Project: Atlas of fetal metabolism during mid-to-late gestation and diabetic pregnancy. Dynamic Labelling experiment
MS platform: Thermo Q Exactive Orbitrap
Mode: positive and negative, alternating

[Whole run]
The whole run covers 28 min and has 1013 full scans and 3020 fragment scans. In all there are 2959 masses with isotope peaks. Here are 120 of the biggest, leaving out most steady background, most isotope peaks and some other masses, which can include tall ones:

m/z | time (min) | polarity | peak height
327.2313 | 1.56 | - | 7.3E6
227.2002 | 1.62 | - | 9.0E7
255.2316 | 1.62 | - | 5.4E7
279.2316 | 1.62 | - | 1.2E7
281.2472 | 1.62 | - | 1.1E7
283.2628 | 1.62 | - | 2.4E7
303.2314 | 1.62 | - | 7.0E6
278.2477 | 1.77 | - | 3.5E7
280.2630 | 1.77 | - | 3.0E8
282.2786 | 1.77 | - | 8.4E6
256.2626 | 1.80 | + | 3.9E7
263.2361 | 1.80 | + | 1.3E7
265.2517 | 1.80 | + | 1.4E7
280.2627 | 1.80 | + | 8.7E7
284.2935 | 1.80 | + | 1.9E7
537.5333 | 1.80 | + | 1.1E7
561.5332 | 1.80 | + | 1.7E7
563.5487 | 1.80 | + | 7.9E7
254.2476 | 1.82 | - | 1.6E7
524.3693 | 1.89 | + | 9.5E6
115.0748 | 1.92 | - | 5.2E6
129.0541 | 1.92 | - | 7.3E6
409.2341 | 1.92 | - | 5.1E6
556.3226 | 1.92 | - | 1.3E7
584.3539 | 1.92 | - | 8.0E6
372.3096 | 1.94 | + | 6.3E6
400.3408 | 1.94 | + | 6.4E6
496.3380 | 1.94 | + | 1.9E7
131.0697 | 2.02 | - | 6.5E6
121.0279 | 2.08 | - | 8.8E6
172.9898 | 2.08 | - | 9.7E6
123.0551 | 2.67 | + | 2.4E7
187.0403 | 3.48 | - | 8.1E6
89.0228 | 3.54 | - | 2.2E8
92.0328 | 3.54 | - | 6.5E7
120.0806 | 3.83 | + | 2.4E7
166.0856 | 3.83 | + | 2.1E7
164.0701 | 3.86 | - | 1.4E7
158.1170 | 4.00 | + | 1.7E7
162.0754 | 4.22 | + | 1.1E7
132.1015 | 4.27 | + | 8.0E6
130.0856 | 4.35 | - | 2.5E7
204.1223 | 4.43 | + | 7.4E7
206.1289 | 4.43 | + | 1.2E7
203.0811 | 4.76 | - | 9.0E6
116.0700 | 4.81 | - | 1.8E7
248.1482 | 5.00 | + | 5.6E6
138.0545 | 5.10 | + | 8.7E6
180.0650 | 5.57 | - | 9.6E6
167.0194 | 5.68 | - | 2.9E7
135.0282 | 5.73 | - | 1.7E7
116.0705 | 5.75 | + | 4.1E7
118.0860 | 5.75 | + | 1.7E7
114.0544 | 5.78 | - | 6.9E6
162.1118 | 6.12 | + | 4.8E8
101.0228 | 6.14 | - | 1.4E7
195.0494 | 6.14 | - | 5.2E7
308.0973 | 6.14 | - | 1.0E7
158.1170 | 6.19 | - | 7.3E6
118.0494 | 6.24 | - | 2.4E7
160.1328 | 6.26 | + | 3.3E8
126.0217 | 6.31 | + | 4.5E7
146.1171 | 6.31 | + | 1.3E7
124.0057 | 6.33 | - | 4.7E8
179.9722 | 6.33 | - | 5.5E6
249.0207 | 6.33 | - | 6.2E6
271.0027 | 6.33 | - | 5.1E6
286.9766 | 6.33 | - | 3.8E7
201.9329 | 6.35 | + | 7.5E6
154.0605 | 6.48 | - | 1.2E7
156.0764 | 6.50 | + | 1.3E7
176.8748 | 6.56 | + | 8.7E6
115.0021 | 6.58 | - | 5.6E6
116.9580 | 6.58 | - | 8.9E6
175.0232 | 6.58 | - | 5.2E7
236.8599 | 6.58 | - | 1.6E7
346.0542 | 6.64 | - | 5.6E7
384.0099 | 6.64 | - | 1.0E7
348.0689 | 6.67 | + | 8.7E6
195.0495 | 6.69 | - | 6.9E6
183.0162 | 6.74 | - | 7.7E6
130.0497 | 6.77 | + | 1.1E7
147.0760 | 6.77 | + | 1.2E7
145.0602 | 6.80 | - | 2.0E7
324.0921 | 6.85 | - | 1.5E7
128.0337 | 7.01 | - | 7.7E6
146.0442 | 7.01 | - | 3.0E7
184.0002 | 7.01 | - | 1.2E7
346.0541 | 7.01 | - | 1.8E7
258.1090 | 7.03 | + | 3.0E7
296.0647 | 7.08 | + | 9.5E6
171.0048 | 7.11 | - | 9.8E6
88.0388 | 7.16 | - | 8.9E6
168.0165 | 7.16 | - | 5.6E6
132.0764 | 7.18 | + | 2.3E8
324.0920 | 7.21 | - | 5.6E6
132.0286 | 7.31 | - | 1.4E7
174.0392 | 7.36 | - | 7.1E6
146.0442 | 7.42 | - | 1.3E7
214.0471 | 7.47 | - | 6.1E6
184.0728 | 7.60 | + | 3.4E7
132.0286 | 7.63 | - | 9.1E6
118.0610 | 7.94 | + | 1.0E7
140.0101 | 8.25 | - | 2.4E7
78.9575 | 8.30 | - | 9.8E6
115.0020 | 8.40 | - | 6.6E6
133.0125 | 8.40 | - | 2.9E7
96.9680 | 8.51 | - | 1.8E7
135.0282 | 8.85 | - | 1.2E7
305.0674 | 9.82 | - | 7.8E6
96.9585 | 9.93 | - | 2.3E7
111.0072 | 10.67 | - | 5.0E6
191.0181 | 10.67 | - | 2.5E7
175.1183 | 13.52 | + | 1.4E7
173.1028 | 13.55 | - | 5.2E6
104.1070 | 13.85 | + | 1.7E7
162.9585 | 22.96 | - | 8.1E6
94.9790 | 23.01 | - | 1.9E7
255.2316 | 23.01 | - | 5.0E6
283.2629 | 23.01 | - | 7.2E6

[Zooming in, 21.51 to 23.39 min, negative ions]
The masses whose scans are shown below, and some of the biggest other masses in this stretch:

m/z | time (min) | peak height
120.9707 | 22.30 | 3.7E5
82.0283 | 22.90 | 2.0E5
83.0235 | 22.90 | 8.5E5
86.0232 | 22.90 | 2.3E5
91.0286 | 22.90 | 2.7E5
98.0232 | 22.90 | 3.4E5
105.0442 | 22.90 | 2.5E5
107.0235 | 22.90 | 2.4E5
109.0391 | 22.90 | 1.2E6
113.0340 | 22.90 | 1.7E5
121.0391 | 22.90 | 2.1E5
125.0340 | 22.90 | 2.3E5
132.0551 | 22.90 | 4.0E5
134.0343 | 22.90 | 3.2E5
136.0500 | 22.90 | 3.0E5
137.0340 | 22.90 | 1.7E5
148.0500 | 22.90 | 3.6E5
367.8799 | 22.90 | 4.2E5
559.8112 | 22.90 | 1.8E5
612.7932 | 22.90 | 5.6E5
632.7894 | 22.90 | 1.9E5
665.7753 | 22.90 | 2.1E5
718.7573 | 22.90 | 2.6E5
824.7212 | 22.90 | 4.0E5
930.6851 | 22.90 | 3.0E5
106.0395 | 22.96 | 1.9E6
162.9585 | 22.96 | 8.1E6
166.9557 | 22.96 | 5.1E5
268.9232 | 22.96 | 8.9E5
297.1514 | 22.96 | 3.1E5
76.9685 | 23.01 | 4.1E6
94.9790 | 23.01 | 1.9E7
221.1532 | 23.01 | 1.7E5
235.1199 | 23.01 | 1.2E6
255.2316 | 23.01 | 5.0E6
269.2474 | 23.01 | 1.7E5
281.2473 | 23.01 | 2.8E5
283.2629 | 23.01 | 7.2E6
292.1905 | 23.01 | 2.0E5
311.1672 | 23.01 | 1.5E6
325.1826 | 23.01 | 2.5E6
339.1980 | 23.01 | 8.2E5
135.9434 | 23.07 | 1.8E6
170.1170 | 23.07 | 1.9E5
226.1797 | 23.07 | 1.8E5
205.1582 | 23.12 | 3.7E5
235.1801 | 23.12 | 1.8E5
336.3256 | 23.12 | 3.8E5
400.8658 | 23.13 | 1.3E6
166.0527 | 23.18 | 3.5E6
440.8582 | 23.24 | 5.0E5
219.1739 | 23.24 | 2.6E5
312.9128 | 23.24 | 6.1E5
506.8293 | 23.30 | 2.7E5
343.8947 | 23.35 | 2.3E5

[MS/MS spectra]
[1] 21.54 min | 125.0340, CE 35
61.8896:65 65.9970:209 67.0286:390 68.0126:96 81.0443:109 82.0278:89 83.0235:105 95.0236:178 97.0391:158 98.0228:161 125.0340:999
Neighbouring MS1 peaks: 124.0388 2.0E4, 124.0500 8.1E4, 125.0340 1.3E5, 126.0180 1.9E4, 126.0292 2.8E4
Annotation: Mass differences fit HCN to 98.0228, CO to 97.0391, CH2O to 95.0236, CO2 to 81.0443. No confident formula. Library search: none.

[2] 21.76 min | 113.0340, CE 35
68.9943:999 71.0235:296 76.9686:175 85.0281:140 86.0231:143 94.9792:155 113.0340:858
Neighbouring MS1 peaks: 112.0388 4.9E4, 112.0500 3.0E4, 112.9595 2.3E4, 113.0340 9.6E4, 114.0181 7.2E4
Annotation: Mass differences fit HCN to 86.0231, C2H2O to 71.0235. No confident formula. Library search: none.

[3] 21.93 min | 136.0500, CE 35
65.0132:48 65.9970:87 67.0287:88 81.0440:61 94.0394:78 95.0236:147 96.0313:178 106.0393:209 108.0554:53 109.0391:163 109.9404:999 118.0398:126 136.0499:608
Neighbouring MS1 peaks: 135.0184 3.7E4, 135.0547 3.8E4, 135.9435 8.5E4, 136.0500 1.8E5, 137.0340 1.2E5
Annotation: Mass differences fit H2O to 118.0398, HCN to 109.0391, CH2O to 106.0393. No confident formula. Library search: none.

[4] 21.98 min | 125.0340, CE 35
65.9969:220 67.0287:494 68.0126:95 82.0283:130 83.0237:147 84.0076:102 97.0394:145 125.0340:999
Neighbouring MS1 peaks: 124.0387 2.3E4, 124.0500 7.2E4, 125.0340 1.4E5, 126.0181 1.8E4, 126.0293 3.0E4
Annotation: Mass differences fit CO to 97.0394, C2H2O to 83.0237, HNCO to 82.0283. No confident formula. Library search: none.

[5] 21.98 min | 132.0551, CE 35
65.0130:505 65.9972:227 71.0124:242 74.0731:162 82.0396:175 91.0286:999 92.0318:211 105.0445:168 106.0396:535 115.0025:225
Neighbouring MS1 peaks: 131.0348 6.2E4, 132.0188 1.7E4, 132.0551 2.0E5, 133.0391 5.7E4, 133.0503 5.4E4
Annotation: Mass differences fit HCN to 105.0445. No confident formula. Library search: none.

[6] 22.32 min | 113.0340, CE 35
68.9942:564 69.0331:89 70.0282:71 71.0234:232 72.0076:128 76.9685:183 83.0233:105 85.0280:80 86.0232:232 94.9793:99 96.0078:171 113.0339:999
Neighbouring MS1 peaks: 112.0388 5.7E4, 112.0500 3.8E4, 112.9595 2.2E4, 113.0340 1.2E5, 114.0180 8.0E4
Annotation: Mass differences fit NH3 to 96.0078, HCN to 86.0232, CH2O to 83.0233, C2H2O to 71.0234. No confident formula. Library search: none.

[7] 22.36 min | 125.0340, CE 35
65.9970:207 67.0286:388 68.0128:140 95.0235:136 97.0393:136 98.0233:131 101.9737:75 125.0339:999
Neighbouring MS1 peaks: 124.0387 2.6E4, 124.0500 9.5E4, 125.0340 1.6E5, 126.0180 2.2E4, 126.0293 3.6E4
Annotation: Mass differences fit HCN to 98.0233, CO to 97.0393, CH2O to 95.0235. No confident formula. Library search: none.

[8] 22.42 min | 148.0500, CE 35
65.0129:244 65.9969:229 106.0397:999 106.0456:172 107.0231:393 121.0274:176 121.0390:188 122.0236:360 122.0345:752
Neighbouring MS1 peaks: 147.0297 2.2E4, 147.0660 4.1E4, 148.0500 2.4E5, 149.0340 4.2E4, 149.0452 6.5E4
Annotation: Mass differences fit HCN to 121.0390, C2H2O to 106.0397. No confident formula. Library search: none.

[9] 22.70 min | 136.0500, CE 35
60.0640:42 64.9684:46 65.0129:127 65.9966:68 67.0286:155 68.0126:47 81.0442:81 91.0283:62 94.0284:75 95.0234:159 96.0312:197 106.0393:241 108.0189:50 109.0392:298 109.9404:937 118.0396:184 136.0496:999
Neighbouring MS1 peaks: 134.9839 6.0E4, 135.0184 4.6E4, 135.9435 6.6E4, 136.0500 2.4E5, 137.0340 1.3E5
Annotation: Mass differences fit H2O to 118.0396, HCN to 109.0392, CH2O to 106.0393. No confident formula. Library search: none.

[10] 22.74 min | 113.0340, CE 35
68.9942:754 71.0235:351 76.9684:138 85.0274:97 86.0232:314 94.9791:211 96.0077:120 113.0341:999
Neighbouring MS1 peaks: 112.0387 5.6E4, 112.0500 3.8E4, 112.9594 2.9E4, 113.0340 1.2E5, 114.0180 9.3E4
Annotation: Mass differences fit NH3 to 96.0077, HCN to 86.0232, C2H2O to 71.0235. No confident formula. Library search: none.

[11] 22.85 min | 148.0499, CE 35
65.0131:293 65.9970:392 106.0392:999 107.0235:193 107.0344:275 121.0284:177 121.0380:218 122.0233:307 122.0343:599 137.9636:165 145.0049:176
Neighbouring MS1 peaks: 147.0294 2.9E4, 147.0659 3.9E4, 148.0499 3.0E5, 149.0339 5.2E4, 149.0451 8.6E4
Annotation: Mass differences fit C2H2O to 106.0392. By mass alone: 107.0344 C3H7O4-. No confident formula. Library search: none.

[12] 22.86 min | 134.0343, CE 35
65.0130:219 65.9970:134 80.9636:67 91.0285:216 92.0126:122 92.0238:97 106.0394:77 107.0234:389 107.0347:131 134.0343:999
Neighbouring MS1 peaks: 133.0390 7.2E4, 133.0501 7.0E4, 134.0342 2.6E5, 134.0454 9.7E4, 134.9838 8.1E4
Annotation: Mass differences fit HCN to 107.0234, CO to 106.0394, C2H2O to 92.0238, HNCO to 91.0285. No confident formula. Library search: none.

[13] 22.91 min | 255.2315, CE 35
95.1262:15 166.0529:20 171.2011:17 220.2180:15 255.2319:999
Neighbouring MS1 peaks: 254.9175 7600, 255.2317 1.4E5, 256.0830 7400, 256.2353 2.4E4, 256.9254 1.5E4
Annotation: Ion formula probably C16H31O2-.

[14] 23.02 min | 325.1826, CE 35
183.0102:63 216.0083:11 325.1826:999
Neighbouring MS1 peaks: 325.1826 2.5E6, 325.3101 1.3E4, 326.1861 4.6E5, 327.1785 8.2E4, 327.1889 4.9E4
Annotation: The ion is C18H29O3S-.

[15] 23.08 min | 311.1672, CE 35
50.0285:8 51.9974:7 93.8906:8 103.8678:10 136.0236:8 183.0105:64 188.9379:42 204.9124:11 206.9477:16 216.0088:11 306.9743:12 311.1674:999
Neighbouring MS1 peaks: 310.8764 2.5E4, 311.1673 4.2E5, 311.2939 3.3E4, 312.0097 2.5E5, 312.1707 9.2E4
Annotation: Ion C17H27O3S-, likely [M-H]- of C17H28O3S; structure open.

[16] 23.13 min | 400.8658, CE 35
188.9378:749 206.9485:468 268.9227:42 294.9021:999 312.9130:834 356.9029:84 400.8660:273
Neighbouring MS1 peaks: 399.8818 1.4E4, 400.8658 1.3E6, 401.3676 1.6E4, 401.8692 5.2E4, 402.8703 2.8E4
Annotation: Reads as inorganic or metal-containing ion. Estimated probability 0.80.

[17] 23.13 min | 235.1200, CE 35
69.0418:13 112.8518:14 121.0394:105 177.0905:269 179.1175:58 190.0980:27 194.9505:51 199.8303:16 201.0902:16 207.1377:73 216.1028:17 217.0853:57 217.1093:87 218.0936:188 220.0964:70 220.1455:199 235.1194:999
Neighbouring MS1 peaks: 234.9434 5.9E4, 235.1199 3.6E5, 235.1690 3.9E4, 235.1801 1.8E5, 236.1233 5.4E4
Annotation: Mass differences fit NH3 to 218.0936, H2O to 217.1093. No confident formula. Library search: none.

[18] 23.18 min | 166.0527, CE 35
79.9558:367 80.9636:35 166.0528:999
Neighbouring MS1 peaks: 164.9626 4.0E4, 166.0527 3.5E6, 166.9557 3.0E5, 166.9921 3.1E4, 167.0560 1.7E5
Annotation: Reads as inorganic or metal-containing ion. A better scan would help confirm this. Estimated probability 0.78.

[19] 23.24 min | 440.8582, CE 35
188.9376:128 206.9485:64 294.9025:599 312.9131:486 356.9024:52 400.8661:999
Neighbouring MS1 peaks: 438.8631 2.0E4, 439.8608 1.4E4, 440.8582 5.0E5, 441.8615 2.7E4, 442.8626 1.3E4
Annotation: Reads as inorganic or metal-containing ion. Estimated probability 0.80.

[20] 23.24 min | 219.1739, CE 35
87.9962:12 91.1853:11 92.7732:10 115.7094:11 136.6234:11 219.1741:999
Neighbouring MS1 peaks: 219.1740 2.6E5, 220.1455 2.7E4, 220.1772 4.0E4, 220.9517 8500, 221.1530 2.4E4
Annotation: Ion formula probably C15H23O-. A better scan would help confirm this.

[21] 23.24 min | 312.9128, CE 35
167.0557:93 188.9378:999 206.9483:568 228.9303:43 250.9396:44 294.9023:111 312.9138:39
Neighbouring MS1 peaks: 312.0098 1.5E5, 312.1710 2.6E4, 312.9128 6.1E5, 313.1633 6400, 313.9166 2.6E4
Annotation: Reads as inorganic or metal-containing ion. Estimated probability 0.80.

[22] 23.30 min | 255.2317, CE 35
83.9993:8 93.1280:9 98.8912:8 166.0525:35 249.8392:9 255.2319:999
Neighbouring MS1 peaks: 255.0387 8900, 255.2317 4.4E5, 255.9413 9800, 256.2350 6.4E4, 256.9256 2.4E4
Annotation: Ion formula probably C16H31O2-.

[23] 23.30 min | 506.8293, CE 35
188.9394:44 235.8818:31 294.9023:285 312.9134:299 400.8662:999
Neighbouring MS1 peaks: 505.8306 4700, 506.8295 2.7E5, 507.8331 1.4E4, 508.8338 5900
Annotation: Reads as inorganic or metal-containing ion. Estimated probability 0.80.

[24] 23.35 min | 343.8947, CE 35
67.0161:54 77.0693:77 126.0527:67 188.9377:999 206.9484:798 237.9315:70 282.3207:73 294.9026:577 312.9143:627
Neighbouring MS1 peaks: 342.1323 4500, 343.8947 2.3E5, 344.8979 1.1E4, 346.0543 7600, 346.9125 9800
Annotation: Reads as inorganic or metal-containing ion. Estimated probability 0.80.

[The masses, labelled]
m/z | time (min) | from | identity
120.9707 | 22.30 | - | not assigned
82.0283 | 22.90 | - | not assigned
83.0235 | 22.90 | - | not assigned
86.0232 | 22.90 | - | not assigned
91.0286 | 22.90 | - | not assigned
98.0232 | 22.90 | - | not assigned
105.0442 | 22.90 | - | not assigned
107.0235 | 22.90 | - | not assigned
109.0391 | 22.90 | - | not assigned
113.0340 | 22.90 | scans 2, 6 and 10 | not assigned
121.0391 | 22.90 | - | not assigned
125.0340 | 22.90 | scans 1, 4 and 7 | not assigned
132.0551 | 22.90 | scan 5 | not assigned
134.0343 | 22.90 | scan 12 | not assigned
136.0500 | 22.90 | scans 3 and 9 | not assigned
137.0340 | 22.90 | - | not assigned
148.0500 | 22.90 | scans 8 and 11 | not assigned
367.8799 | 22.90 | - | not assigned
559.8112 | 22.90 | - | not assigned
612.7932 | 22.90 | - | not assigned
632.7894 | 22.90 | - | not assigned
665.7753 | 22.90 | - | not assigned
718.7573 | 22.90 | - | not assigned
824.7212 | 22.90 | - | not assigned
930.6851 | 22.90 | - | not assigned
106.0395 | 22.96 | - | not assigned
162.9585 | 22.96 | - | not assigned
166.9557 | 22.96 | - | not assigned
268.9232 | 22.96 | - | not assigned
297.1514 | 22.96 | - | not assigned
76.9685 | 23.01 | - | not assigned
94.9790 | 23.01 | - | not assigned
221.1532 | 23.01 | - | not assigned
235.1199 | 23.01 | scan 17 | not assigned
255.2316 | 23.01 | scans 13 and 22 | tentatively C16H31O2-
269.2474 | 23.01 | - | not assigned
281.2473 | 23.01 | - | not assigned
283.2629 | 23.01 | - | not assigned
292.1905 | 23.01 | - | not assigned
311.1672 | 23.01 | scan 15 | probably C17H28O3S [M-H]-
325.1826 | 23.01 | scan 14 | probably C18H29O3S-
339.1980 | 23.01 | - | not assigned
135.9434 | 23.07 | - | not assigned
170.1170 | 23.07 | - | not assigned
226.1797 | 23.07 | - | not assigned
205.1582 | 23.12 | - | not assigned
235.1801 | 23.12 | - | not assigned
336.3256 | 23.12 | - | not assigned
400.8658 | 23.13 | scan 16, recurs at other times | probably an inorganic or metal-containing ion (perhaps background, or a peak's tail)
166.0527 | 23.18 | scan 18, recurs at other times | probably an inorganic or metal-containing ion (perhaps background, or a peak's tail)
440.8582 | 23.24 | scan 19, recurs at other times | probably an inorganic or metal-containing ion (perhaps background, or a peak's tail)
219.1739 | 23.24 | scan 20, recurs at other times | tentatively C15H23O- (perhaps background, or a peak's tail)
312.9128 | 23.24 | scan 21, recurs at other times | probably an inorganic or metal-containing ion (perhaps background, or a peak's tail)
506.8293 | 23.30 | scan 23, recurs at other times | probably an inorganic or metal-containing ion (perhaps background, or a peak's tail)
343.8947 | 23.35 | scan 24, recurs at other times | probably an inorganic or metal-containing ion (perhaps background, or a peak's tail)